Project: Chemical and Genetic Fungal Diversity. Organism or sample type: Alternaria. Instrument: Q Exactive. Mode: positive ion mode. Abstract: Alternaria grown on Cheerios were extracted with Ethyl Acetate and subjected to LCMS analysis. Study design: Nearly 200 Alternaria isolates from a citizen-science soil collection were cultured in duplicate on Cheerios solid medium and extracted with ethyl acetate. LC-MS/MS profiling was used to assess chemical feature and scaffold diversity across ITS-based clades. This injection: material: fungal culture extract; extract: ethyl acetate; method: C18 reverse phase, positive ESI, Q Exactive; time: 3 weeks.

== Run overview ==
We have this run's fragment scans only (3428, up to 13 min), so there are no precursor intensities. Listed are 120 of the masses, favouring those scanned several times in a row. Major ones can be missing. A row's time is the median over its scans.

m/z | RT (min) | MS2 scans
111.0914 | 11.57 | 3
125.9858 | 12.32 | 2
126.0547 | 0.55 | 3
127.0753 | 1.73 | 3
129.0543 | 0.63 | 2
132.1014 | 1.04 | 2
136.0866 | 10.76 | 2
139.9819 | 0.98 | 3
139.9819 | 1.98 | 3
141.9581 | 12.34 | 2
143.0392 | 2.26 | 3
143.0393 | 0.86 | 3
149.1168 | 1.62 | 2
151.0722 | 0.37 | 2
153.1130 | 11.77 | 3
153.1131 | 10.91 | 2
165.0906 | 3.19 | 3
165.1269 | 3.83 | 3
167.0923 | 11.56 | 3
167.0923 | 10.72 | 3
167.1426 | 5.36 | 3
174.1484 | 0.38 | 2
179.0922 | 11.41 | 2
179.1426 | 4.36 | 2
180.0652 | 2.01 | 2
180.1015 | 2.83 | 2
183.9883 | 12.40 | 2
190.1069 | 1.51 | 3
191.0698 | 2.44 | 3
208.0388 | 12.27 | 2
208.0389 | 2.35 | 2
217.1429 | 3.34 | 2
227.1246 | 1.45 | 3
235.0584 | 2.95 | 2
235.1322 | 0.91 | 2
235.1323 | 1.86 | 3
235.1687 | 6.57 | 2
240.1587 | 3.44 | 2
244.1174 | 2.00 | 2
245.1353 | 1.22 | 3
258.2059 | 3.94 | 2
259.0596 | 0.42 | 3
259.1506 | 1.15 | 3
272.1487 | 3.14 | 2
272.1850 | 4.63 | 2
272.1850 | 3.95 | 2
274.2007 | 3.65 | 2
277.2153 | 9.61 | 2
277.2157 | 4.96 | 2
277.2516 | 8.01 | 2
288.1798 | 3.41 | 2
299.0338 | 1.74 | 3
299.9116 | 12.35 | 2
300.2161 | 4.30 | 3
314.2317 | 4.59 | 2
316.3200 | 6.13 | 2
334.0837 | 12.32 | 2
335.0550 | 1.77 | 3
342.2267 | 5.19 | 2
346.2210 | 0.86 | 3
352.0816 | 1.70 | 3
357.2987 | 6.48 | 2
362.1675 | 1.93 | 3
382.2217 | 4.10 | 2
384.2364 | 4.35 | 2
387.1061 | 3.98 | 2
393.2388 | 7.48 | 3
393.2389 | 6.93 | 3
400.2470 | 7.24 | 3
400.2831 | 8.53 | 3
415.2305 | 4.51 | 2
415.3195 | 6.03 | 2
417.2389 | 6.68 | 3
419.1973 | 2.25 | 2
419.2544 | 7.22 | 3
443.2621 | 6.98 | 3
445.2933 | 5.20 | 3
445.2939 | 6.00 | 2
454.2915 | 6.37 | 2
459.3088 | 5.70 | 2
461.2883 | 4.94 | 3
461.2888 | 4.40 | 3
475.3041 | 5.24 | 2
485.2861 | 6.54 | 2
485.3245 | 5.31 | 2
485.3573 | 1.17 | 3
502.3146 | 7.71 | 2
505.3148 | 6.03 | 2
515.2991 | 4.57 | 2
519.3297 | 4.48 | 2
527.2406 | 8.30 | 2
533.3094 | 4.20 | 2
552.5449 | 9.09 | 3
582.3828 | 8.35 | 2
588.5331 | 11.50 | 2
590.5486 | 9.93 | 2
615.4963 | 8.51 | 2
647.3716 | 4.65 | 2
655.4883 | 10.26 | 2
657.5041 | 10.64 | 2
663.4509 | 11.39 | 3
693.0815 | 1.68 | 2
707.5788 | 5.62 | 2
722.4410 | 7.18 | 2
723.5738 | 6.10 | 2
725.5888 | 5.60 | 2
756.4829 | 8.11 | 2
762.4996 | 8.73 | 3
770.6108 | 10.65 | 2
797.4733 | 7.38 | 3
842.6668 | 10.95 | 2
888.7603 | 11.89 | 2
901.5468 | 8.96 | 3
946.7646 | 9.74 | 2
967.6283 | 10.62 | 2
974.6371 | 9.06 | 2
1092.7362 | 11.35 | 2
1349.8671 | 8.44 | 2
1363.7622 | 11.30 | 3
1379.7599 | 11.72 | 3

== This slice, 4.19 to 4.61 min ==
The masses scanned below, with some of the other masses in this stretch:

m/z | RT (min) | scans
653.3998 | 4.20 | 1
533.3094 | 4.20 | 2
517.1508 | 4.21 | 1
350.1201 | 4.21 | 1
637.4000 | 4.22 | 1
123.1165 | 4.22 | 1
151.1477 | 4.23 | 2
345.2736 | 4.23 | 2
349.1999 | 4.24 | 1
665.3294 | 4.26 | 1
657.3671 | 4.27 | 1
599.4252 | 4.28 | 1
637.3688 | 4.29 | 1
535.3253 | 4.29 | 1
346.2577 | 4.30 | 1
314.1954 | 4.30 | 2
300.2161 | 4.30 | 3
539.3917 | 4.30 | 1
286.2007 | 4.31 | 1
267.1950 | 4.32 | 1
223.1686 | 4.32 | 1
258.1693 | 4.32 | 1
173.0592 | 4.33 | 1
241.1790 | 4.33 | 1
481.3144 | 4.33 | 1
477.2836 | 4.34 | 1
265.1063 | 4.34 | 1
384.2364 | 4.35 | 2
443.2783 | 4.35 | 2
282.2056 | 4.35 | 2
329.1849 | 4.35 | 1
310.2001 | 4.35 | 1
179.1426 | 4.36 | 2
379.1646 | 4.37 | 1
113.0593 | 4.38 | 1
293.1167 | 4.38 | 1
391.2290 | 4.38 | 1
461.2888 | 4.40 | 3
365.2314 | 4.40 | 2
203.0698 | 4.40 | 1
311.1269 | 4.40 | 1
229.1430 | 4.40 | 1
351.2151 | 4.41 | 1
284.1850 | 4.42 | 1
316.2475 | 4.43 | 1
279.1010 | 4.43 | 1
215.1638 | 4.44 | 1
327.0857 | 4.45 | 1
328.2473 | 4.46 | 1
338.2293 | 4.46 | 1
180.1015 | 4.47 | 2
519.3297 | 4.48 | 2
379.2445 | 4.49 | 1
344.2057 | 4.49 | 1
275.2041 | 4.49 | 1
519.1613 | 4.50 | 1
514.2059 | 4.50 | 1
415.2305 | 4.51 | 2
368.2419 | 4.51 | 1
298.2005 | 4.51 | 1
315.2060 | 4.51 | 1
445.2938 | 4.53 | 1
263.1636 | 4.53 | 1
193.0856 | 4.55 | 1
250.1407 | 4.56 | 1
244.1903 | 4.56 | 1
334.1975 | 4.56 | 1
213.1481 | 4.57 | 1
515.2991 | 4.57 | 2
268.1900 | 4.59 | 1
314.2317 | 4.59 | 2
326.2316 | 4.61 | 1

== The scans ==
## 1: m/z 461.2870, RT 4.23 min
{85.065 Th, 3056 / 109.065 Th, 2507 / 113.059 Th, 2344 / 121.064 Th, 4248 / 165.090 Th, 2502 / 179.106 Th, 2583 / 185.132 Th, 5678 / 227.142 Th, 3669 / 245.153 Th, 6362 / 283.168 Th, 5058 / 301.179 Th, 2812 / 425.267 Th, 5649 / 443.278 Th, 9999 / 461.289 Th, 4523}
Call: Composition C27H41O6+; not identified further.
Annotated peaks: 461.289 C27H41O6+ precursor | 443.278 C27H39O5+ (loss of H2O) | 425.267 C27H37O4+ (loss of 2 H2O) | 301.179 C19H25O3+ | 283.168 C19H23O2+ | 245.153 C16H21O2+ | 227.142 C16H19O+ | 185.132 C14H17+ | 179.106 C11H15O2+ | 165.090 C10H13O2+ | 121.064 C8H9O+ | 113.059 C6H9O2+ | 109.065 C7H9O+ | 85.065 C5H9O+

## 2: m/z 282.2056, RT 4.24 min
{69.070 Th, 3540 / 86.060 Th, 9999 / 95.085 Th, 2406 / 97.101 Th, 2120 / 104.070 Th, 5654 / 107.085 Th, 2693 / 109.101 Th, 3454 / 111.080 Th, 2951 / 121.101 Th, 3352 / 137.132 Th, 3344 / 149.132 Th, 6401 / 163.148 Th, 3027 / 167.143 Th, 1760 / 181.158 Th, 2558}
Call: Composition C16H28NO3+; not identified further.
Annotated peaks: 181.158 C12H21O+ | 167.143 C11H19O+ | 163.148 C12H19+ | 149.132 C11H17+ | 137.132 C10H17+ | 111.080 C7H11O+ | 109.101 C8H13+ | 107.085 C8H11+ | 104.070 C4H10NO2+ | 97.101 C7H13+ | 95.085 C7H11+ | 86.060 C4H8NO+ | 69.070 C5H9+

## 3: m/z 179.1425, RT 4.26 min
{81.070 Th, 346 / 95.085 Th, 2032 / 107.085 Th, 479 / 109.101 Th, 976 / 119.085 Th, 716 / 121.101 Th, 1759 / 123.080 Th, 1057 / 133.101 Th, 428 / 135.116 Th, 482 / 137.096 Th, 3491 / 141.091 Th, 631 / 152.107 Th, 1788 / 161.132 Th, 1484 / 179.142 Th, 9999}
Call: Composition C12H19O+; not identified further.
Annotated peaks: 179.142 C12H19O+ precursor | 161.132 C12H17+ (loss of H2O) | 137.096 C9H13O+ (loss of C3H6) | 135.116 C10H15+ (loss of C2H4O) | 133.101 C10H13+ (loss of C2H6O) | 123.080 C8H11O+ (loss of C4H8) | 119.085 C9H11+ (loss of C3H8O) | 109.101 C8H13+ (loss of C4H6O) | 107.085 C8H11+ (loss of C4H8O) | 95.085 C7H11+ (loss of C5H8O) | 81.070 C6H9+ (loss of C6H10O)

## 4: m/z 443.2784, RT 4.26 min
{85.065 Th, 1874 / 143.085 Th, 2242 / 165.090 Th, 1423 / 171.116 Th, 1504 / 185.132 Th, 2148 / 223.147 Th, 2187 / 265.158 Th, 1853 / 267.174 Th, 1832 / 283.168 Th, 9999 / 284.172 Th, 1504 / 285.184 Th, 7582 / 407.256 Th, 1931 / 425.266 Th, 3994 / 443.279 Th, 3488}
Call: Composition C27H39O5+; not identified further.
Annotated peaks: 443.279 C27H39O5+ precursor | 425.266 C27H37O4+ (loss of H2O) | 407.256 C27H35O3+ (loss of 2 H2O) | 285.184 C19H25O2+ | 283.168 C19H23O2+ | 267.174 C19H23O+ | 265.158 C19H21O+ | 223.147 C17H19+ | 185.132 C14H17+ | 171.116 C13H15+ | 165.090 C10H13O2+ | 143.085 C11H11+ | 85.065 C5H9O+

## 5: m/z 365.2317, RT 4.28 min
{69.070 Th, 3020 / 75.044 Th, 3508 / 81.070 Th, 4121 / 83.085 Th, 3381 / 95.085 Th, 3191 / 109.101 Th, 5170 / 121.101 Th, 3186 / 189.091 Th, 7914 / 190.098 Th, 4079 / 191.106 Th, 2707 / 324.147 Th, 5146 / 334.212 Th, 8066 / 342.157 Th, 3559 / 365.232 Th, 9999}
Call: Likely formula C21H32O5 ([M+H]+, ion C21H33O5+).
Annotated peaks: 365.232 C21H33O5+ precursor | 191.106 C12H15O2+ | 190.098 C12H14O2+• | 189.091 C12H13O2+ | 109.101 C8H13+ | 95.085 C7H11+ | 83.085 C6H11+ | 81.070 C6H9+ | 75.044 C3H7O2+ | 69.070 C5H9+

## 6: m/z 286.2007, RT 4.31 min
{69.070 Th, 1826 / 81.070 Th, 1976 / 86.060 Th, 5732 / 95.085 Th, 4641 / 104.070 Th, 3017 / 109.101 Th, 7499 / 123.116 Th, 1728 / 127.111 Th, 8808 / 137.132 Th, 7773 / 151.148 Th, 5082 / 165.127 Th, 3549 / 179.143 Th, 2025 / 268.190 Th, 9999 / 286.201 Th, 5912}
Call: Composition C15H28NO4+; not identified further.
Annotated peaks: 286.201 C15H28NO4+ precursor | 268.190 C15H26NO3+ (loss of H2O) | 179.143 C12H19O+ | 165.127 C11H17O+ | 151.148 C11H19+ | 137.132 C10H17+ | 127.111 C8H15O+ | 109.101 C8H13+ | 104.070 C4H10NO2+ | 95.085 C7H11+ | 86.060 C4H8NO+ | 81.070 C6H9+ | 69.070 C5H9+

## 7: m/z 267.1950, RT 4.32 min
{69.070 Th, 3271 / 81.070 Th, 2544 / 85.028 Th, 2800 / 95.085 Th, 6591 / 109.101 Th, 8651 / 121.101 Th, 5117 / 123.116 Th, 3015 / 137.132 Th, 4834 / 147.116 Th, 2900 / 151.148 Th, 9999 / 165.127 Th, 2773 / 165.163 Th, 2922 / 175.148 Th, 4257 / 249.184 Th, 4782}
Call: Composition C16H27O3+; not identified further.
Annotated peaks: 249.184 C16H25O2+ (loss of H2O) | 175.148 C13H19+ (loss of C3H8O3) | 165.163 C12H21+ | 165.127 C11H17O+ | 151.148 C11H19+ | 147.116 C11H15+ | 137.132 C10H17+ | 109.101 C8H13+ | 95.085 C7H11+ | 85.028 C4H5O2+ | 81.070 C6H9+ | 69.070 C5H9+

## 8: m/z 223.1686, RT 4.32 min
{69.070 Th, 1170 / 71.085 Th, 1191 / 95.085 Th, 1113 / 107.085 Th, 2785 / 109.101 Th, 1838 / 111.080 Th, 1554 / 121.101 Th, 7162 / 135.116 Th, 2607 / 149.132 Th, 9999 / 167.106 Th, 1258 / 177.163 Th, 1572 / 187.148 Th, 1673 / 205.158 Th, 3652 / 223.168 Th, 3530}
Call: Composition C14H23O2+; not identified further.
Annotated peaks: 223.168 C14H23O2+ precursor | 205.158 C14H21O+ (loss of H2O) | 187.148 C14H19+ (loss of 2 H2O) | 177.163 C13H21+ (loss of CH2O2) | 167.106 C10H15O2+ (loss of C4H8) | 149.132 C11H17+ (loss of C3H6O2) | 135.116 C10H15+ (loss of C4H8O2) | 111.080 C7H11O+ | 109.101 C8H13+ | 107.085 C8H11+ | 95.085 C7H11+ | 71.085 C5H11+ | 69.070 C5H9+

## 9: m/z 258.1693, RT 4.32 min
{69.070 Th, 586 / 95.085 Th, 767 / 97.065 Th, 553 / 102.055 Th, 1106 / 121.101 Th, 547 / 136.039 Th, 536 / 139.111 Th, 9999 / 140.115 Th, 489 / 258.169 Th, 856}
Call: Composition C13H24NO4+; not identified further.
Annotated peaks: 258.169 C13H24NO4+ precursor | 139.111 C9H15O+ | 136.039 C7H6NO2+ | 102.055 C4H8NO2+ | 97.065 C6H9O+ | 95.085 C7H11+ | 69.070 C5H9+

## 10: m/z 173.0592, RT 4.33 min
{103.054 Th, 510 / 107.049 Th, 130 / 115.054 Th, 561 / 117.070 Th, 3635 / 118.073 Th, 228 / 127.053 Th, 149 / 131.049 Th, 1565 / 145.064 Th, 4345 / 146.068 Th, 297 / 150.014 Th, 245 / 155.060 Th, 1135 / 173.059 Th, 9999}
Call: Composition C11H9O2+; not identified further.
Annotated peaks: 173.059 C11H9O2+ precursor | 145.064 C10H9O+ (loss of CO) | 131.049 C9H7O+ (loss of C2H2O) | 117.070 C9H9+ (loss of C2O2) | 115.054 C9H7+ (loss of C2H2O2) | 103.054 C8H7+ (loss of C3H2O2)

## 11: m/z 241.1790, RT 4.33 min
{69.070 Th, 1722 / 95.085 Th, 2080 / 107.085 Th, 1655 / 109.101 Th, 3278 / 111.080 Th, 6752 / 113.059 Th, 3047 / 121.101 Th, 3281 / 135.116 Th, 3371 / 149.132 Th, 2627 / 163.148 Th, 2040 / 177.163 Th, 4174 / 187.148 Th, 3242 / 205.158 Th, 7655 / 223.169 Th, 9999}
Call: Likely formula C14H24O3 ([M+H]+, ion C14H25O3+).
Annotated peaks: 223.169 C14H23O2+ (loss of H2O) | 205.158 C14H21O+ (loss of 2 H2O) | 187.148 C14H19+ (loss of 3 H2O) | 177.163 C13H21+ (loss of CH2O2 + H2O) | 163.148 C12H19+ (loss of C2H6O3) | 149.132 C11H17+ (loss of C3H8O3) | 135.116 C10H15+ | 113.059 C6H9O2+ | 111.080 C7H11O+ | 109.101 C8H13+ | 107.085 C8H11+ | 95.085 C7H11+ | 69.070 C5H9+

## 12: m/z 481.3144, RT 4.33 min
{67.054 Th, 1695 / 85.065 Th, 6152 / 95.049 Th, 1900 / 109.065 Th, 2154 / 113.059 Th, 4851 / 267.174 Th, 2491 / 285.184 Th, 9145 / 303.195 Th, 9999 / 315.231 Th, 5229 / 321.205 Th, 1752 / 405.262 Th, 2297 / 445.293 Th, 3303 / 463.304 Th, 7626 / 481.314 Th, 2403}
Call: Composition C27H45O7+; not identified further. Likely class: Steroids and steroid derivatives.
Annotated peaks: 481.314 C27H45O7+ precursor | 463.304 C27H43O6+ (loss of H2O) | 445.293 C27H41O5+ (loss of 2 H2O) | 405.262 C24H37O5+ (loss of C3H8O2) | 321.205 C19H29O4+ | 315.231 C21H31O2+ | 303.195 C19H27O3+ | 113.059 C6H9O2+ | 109.065 C7H9O+ | 95.049 C6H7O+ | 85.065 C5H9O+ | 67.054 C5H7+

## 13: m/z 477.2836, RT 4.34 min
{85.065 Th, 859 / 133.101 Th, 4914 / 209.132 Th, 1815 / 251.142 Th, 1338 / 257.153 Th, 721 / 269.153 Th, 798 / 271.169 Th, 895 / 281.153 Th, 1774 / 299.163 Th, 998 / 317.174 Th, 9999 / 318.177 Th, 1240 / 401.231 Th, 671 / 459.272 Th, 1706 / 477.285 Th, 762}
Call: Composition C27H41O7+; not identified further.
Annotated peaks: 477.285 C27H41O7+ precursor | 459.272 C27H39O6+ (loss of H2O) | 401.231 C24H33O5+ (loss of C3H8O2) | 317.174 C19H25O4+ | 299.163 C19H23O3+ | 271.169 C18H23O2+ | 269.153 C18H21O2+ | 257.153 C17H21O2+ | 251.142 C18H19O+ | 209.132 C16H17+ | 133.101 C10H13+ | 85.065 C5H9O+

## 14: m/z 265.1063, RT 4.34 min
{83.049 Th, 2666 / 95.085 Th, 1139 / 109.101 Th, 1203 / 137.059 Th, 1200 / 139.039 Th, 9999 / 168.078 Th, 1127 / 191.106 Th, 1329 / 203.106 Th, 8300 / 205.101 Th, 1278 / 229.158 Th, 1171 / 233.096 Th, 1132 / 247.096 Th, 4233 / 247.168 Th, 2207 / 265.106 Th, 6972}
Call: Composition C14H17O5+; not identified further.
Annotated peaks: 265.106 C14H17O5+ precursor | 247.096 C14H15O4+ (loss of H2O) | 203.106 C13H15O2+ (loss of CH2O3) | 191.106 C12H15O2+ (loss of C2H2O3) | 168.078 C9H12O3+• | 139.039 C7H7O3+ | 137.059 C8H9O2+ | 109.101 C8H13+ | 95.085 C7H11+ | 83.049 C5H7O+

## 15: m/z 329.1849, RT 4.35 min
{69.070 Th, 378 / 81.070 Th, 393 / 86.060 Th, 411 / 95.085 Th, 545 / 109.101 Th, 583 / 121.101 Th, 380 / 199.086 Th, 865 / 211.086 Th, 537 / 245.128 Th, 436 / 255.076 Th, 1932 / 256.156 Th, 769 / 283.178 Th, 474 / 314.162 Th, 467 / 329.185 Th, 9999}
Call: Low-mass fragments fit 109.101 C8H13+, 95.085 C7H11+, 86.060 C4H8NO+, 81.070 C6H9+, 69.070 C5H9+.

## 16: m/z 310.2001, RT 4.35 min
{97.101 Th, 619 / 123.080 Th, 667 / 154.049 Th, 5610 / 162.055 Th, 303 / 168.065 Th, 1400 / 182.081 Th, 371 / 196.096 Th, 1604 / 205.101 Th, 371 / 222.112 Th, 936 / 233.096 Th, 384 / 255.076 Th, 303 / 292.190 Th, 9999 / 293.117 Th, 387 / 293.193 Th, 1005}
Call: Likely formula C17H27NO4 ([M+H]+, ion C17H28NO4+).
Annotated peaks: 292.190 C17H26NO3+ (loss of H2O) | 222.112 C12H16NO3+ (loss of C5H12O) | 196.096 C10H14NO3+ | 168.065 C8H10NO3+ | 154.049 C7H8NO3+ | 123.080 C8H11O+ | 97.101 C7H13+
Possible structures for C17H27NO4 [M+H]+ (probability): COn1ccc(O)c(C2C(C)CC(C)CC(C)(O)C2C)c1=O, p=49% | CCC1C(c2c(O)ccn(O)c2=O)C(C)CC(C)CC1(C)O (in silico), p=3% | not listed, p=48%

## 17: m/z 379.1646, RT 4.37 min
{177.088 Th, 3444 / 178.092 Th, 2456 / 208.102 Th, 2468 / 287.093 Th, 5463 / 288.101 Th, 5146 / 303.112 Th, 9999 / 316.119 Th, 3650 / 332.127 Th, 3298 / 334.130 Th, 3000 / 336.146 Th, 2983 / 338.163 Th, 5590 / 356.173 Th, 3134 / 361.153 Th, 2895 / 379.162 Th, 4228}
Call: Likely formula C22H22N2O4 ([M+H]+, ion C22H23N2O4+).
Annotated peaks: 379.162 C22H23N2O4+ precursor | 361.153 C22H21N2O3+ (loss of H2O) | 336.146 C20H20N2O3+• | 334.130 C20H18N2O3+• | 332.127 C21H18NO3+ (loss of CH5NO) | 316.119 C20H16N2O2+• | 303.112 C19H15N2O2+ (loss of C3H8O2) | 288.101 C19H14NO2+ (loss of C3H9NO2) | 287.093 C19H13NO2+•

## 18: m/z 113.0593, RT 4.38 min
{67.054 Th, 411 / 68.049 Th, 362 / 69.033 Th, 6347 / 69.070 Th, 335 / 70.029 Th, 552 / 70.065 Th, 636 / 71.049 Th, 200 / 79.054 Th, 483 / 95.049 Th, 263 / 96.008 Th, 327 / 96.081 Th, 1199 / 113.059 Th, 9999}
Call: Low-mass fragments fit 79.054 C6H7+, 70.029 C3H4NO+, 69.070 C5H9+, 69.033 C4H5O+, 68.049 C4H6N+, 67.054 C5H7+.

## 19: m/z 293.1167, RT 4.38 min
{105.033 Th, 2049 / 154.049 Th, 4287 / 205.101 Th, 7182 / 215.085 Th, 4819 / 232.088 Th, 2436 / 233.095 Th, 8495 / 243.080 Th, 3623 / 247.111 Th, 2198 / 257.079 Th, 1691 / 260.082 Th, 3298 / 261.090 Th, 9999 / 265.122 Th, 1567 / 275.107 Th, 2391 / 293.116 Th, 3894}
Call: Composition C19H17O3+; not identified further.
Annotated peaks: 293.116 C19H17O3+ precursor | 265.122 C18H17O2+ (loss of CO) | 261.090 C18H13O2+ (loss of CH4O) | 260.082 C18H12O2+• | 247.111 C18H15O+ (loss of CH2O2) | 243.080 C18H11O+ | 233.095 C17H13O+ (loss of C2H4O2) | 232.088 C17H12O+• | 215.085 C17H11+ (loss of C2H6O3) | 205.101 C16H13+ (loss of C3H4O3) | 105.033 C7H5O+

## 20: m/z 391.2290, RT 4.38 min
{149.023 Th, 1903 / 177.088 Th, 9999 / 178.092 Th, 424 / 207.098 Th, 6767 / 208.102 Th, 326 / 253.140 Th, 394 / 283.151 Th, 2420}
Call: Putatively Hexa(methoxymethyl)melamine (C15H30N6O6, [M+H]+): COCN(COC)c1nc(N(COC)COC)nc(N(COC)COC)n1. Compound class: Organic nitrogen compounds / Organonitrogen compounds.
Annotated peaks: 207.098 C8H11N6O+ | 177.088 C7H9N6+

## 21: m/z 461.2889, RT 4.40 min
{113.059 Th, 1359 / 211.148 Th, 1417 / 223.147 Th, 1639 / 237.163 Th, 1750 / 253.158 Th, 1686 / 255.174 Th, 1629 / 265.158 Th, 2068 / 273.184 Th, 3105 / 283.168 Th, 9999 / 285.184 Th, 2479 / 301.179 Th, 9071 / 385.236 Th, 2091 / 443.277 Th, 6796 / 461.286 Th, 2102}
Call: Composition C27H41O6+; not identified further.
Annotated peaks: 461.286 C27H41O6+ precursor | 443.277 C27H39O5+ (loss of H2O) | 385.236 C24H33O4+ (loss of C3H8O2) | 301.179 C19H25O3+ | 285.184 C19H25O2+ | 283.168 C19H23O2+ | 273.184 C18H25O2+ | 255.174 C18H23O+ | 253.158 C18H21O+ | 237.163 C18H21+ | 223.147 C17H19+ | 211.148 C16H19+ | 113.059 C6H9O2+

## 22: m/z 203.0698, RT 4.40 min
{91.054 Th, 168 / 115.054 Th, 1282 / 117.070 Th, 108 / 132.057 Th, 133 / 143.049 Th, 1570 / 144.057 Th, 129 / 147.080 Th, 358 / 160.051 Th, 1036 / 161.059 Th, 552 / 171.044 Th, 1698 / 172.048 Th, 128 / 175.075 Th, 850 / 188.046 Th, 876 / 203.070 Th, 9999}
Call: Composition C12H11O3+; not identified further.
Annotated peaks: 203.070 C12H11O3+ precursor | 188.046 C11H8O3+• | 175.075 C11H11O2+ (loss of CO) | 171.044 C11H7O2+ (loss of CH4O) | 161.059 C10H9O2+ (loss of C2H2O) | 160.051 C10H8O2+• | 147.080 C10H11O+ (loss of C2O2) | 143.049 C10H7O+ (loss of C2H4O2) | 117.070 C9H9+ (loss of C3H2O3) | 115.054 C9H7+ (loss of C3H4O3) | 91.054 C7H7+

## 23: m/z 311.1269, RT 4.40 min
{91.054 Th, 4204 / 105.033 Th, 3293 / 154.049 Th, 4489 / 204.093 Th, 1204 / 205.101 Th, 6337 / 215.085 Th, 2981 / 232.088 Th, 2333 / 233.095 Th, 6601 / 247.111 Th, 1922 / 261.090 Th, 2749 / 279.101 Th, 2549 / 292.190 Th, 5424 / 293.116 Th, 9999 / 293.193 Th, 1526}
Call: Composition C19H19O4+; not identified further.
Annotated peaks: 293.116 C19H17O3+ (loss of H2O) | 279.101 C18H15O3+ (loss of CH4O) | 261.090 C18H13O2+ | 247.111 C18H15O+ (loss of CH2O2 + H2O) | 233.095 C17H13O+ (loss of C2H6O3) | 232.088 C17H12O+• | 215.085 C17H11+ | 205.101 C16H13+ | 204.093 C16H12+• | 105.033 C7H5O+ | 91.054 C7H7+

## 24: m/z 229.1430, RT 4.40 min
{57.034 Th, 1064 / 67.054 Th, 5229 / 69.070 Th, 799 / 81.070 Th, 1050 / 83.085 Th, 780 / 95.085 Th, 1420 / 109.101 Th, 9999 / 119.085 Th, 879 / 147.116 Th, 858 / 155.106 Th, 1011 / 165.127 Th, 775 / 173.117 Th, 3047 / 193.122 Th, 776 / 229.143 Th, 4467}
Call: Composition C12H21O4+; not identified further.
Annotated peaks: 229.143 C12H21O4+ precursor | 193.122 C12H17O2+ (loss of 2 H2O) | 173.117 C9H17O3+ (loss of C3H4O) | 165.127 C11H17O+ (loss of CH2O2 + H2O) | 155.106 C9H15O2+ (loss of C3H6O2) | 147.116 C11H15+ | 119.085 C9H11+ | 109.101 C8H13+ | 95.085 C7H11+ | 83.085 C6H11+ | 81.070 C6H9+ | 69.070 C5H9+ | 67.054 C5H7+ | 57.034 C3H5O+

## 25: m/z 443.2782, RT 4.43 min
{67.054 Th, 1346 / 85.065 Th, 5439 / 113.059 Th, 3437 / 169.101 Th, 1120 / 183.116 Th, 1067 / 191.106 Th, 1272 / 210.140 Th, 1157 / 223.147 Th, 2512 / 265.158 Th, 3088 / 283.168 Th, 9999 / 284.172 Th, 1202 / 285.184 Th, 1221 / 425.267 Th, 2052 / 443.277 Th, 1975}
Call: Composition C27H39O5+; not identified further. Likely class: Steroids and steroid derivatives.
Annotated peaks: 443.277 C27H39O5+ precursor | 425.267 C27H37O4+ (loss of H2O) | 285.184 C19H25O2+ | 283.168 C19H23O2+ | 265.158 C19H21O+ | 223.147 C17H19+ | 210.140 C16H18+• | 191.106 C12H15O2+ | 183.116 C14H15+ | 169.101 C13H13+ | 113.059 C6H9O2+ | 85.065 C5H9O+ | 67.054 C5H7+

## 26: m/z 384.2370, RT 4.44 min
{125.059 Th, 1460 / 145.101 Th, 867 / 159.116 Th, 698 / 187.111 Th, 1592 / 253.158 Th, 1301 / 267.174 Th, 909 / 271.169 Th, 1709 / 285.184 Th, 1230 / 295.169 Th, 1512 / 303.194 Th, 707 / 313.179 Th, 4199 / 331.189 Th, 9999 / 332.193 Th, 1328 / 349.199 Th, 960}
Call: Likely formula C20H30O6 ([M+NH4]+, ion C20H34NO6+).
Annotated peaks: 349.199 C20H29O5+ (loss of H2O + NH3) | 331.189 C20H27O4+ (loss of 2 H2O + NH3) | 313.179 C20H25O3+ | 303.194 C19H27O3+ | 295.169 C20H23O2+ | 285.184 C19H25O2+ | 271.169 C18H23O2+ | 267.174 C19H23O+ | 253.158 C18H21O+ | 187.111 C13H15O+ | 159.116 C12H15+ | 145.101 C11H13+ | 125.059 C7H9O2+

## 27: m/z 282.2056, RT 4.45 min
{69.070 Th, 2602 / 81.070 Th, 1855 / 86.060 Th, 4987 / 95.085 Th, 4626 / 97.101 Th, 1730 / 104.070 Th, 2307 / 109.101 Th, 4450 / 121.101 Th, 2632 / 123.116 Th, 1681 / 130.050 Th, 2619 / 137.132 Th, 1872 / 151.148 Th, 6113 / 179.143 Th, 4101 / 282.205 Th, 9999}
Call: Composition C16H28NO3+; not identified further.
Annotated peaks: 282.205 C16H28NO3+ precursor | 179.143 C12H19O+ | 151.148 C11H19+ | 137.132 C10H17+ | 130.050 C5H8NO3+ | 109.101 C8H13+ | 104.070 C4H10NO2+ | 97.101 C7H13+ | 95.085 C7H11+ | 86.060 C4H8NO+ | 81.070 C6H9+ | 69.070 C5H9+

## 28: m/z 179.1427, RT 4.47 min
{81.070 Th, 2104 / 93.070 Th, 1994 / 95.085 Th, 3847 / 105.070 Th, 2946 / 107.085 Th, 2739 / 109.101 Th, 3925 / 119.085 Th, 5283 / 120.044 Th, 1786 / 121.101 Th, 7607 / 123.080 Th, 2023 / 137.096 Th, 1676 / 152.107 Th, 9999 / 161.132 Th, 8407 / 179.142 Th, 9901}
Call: Composition C12H19O+; not identified further.
Annotated peaks: 179.142 C12H19O+ precursor | 161.132 C12H17+ (loss of H2O) | 137.096 C9H13O+ (loss of C3H6) | 123.080 C8H11O+ (loss of C4H8) | 119.085 C9H11+ (loss of C3H8O) | 109.101 C8H13+ (loss of C4H6O) | 107.085 C8H11+ (loss of C4H8O) | 105.070 C8H9+ (loss of C4H10O) | 95.085 C7H11+ (loss of C5H8O) | 93.070 C7H9+ (loss of C5H10O) | 81.070 C6H9+ (loss of C6H10O)

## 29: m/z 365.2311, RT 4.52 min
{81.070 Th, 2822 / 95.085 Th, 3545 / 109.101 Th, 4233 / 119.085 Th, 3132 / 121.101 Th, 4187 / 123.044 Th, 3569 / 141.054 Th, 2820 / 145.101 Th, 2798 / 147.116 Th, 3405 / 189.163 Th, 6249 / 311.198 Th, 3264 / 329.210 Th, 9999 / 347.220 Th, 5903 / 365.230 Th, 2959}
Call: Level 4: C21H33O5+.
Annotated peaks: 365.230 C21H33O5+ precursor | 347.220 C21H31O4+ (loss of H2O) | 329.210 C21H29O3+ (loss of 2 H2O) | 189.163 C14H21+ | 147.116 C11H15+ | 145.101 C11H13+ | 141.054 C7H9O3+ | 123.044 C7H7O2+ | 119.085 C9H11+ | 109.101 C8H13+ | 95.085 C7H11+ | 81.070 C6H9+

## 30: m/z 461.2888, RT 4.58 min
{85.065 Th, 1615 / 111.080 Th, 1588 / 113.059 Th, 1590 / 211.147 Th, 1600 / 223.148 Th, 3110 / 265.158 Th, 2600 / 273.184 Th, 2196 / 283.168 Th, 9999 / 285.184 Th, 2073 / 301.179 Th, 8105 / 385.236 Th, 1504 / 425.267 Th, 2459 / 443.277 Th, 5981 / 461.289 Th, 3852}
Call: Composition C27H41O6+; not identified further.
Annotated peaks: 461.289 C27H41O6+ precursor | 443.277 C27H39O5+ (loss of H2O) | 425.267 C27H37O4+ (loss of 2 H2O) | 385.236 C24H33O4+ (loss of C3H8O2) | 301.179 C19H25O3+ | 285.184 C19H25O2+ | 283.168 C19H23O2+ | 273.184 C18H25O2+ | 223.148 C17H19+ | 211.147 C16H19+ | 113.059 C6H9O2+ | 111.080 C7H11O+ | 85.065 C5H9O+

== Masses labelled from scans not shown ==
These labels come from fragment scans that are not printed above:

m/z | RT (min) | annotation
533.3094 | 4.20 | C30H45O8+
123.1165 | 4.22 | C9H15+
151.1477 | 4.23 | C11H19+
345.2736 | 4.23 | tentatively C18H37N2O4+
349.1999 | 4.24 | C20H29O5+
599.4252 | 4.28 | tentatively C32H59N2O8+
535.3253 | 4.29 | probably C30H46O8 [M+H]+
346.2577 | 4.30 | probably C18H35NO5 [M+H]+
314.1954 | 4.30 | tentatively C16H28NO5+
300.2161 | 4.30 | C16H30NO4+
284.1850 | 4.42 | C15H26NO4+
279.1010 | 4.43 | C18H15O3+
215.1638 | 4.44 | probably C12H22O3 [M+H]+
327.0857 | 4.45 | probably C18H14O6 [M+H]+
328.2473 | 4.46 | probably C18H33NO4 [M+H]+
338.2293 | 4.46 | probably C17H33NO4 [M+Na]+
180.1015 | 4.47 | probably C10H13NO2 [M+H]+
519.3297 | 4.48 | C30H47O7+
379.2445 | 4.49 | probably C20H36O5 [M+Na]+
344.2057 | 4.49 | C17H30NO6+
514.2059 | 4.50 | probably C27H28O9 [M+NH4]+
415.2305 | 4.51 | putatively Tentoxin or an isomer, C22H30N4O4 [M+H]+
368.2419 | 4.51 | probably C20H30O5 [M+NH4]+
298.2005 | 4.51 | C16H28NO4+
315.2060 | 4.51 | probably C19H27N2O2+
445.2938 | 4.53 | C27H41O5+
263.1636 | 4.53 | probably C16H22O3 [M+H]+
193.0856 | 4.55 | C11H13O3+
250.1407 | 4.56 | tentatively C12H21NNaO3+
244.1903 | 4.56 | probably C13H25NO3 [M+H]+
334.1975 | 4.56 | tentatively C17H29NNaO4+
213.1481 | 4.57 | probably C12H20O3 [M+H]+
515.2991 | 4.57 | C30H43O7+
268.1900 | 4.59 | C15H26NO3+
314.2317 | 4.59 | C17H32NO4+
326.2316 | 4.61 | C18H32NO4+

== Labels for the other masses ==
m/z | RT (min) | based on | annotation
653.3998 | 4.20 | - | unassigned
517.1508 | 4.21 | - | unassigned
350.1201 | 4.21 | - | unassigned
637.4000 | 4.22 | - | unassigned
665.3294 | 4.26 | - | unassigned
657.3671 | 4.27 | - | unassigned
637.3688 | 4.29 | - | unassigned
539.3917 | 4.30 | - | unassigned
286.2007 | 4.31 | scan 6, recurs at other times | C15H28NO4+ (perhaps background, or a peak's tail)
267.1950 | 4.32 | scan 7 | C16H27O3+
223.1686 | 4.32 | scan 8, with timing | probably [M+H-H2O]+ of the molecule that gives 241.1790 (C14H24O3)
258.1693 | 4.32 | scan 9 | C13H24NO4+
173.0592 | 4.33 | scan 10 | C11H9O2+
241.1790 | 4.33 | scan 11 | probably C14H24O3 [M+H]+
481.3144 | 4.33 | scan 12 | C27H45O7+
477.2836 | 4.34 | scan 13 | C27H41O7+
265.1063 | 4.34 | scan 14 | C14H17O5+
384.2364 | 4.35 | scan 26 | probably C20H30O6 [M+NH4]+
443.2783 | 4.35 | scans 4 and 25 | C27H39O5+
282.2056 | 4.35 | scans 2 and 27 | C16H28NO3+
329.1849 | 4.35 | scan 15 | unassigned
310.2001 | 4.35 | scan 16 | probably C17H27NO4 [M+H]+
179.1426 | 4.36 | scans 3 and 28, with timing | probably [M+H-2H2O]+ of the molecule that gives 215.1638 (C12H22O3)
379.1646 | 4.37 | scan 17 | probably C22H22N2O4 [M+H]+
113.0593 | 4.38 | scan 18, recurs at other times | unassigned (perhaps background, or a peak's tail)
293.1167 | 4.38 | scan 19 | C19H17O3+
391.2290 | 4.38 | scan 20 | putatively Hexa(methoxymethyl)melamine, C15H30N6O6 [M+H]+, usually a lab contaminant
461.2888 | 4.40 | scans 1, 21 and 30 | C27H41O6+
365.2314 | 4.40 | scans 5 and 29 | probably C21H32O5 [M+H]+
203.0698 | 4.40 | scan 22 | C12H11O3+
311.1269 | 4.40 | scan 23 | C19H19O4+
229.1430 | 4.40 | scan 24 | C12H21O4+
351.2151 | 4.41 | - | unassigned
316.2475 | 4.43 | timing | probably [M+H]+ of the molecule that gives 338.2293 (C17H33NO4)
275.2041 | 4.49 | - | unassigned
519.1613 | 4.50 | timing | probably [M+Na]+ of the molecule that gives 514.2059 (C27H28O9)

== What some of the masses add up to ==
- At 4.33 min, 2 masses probably come from one molecule, C14H24O3: 241.1790 [M+H]+ and 223.1686 [M+H-H2O]+.
- At 4.44 min, 2 masses probably come from one molecule, C12H22O3: 215.1638 [M+H]+ and 179.1426 [M+H-2H2O]+.
- At 4.46 min, 2 masses probably come from one molecule, C17H33NO4: 338.2293 [M+Na]+ and 316.2475 [M+H]+.
- At 4.50 min, 2 masses probably come from one molecule, C27H28O9: 514.2059 [M+NH4]+ and 519.1613 [M+Na]+.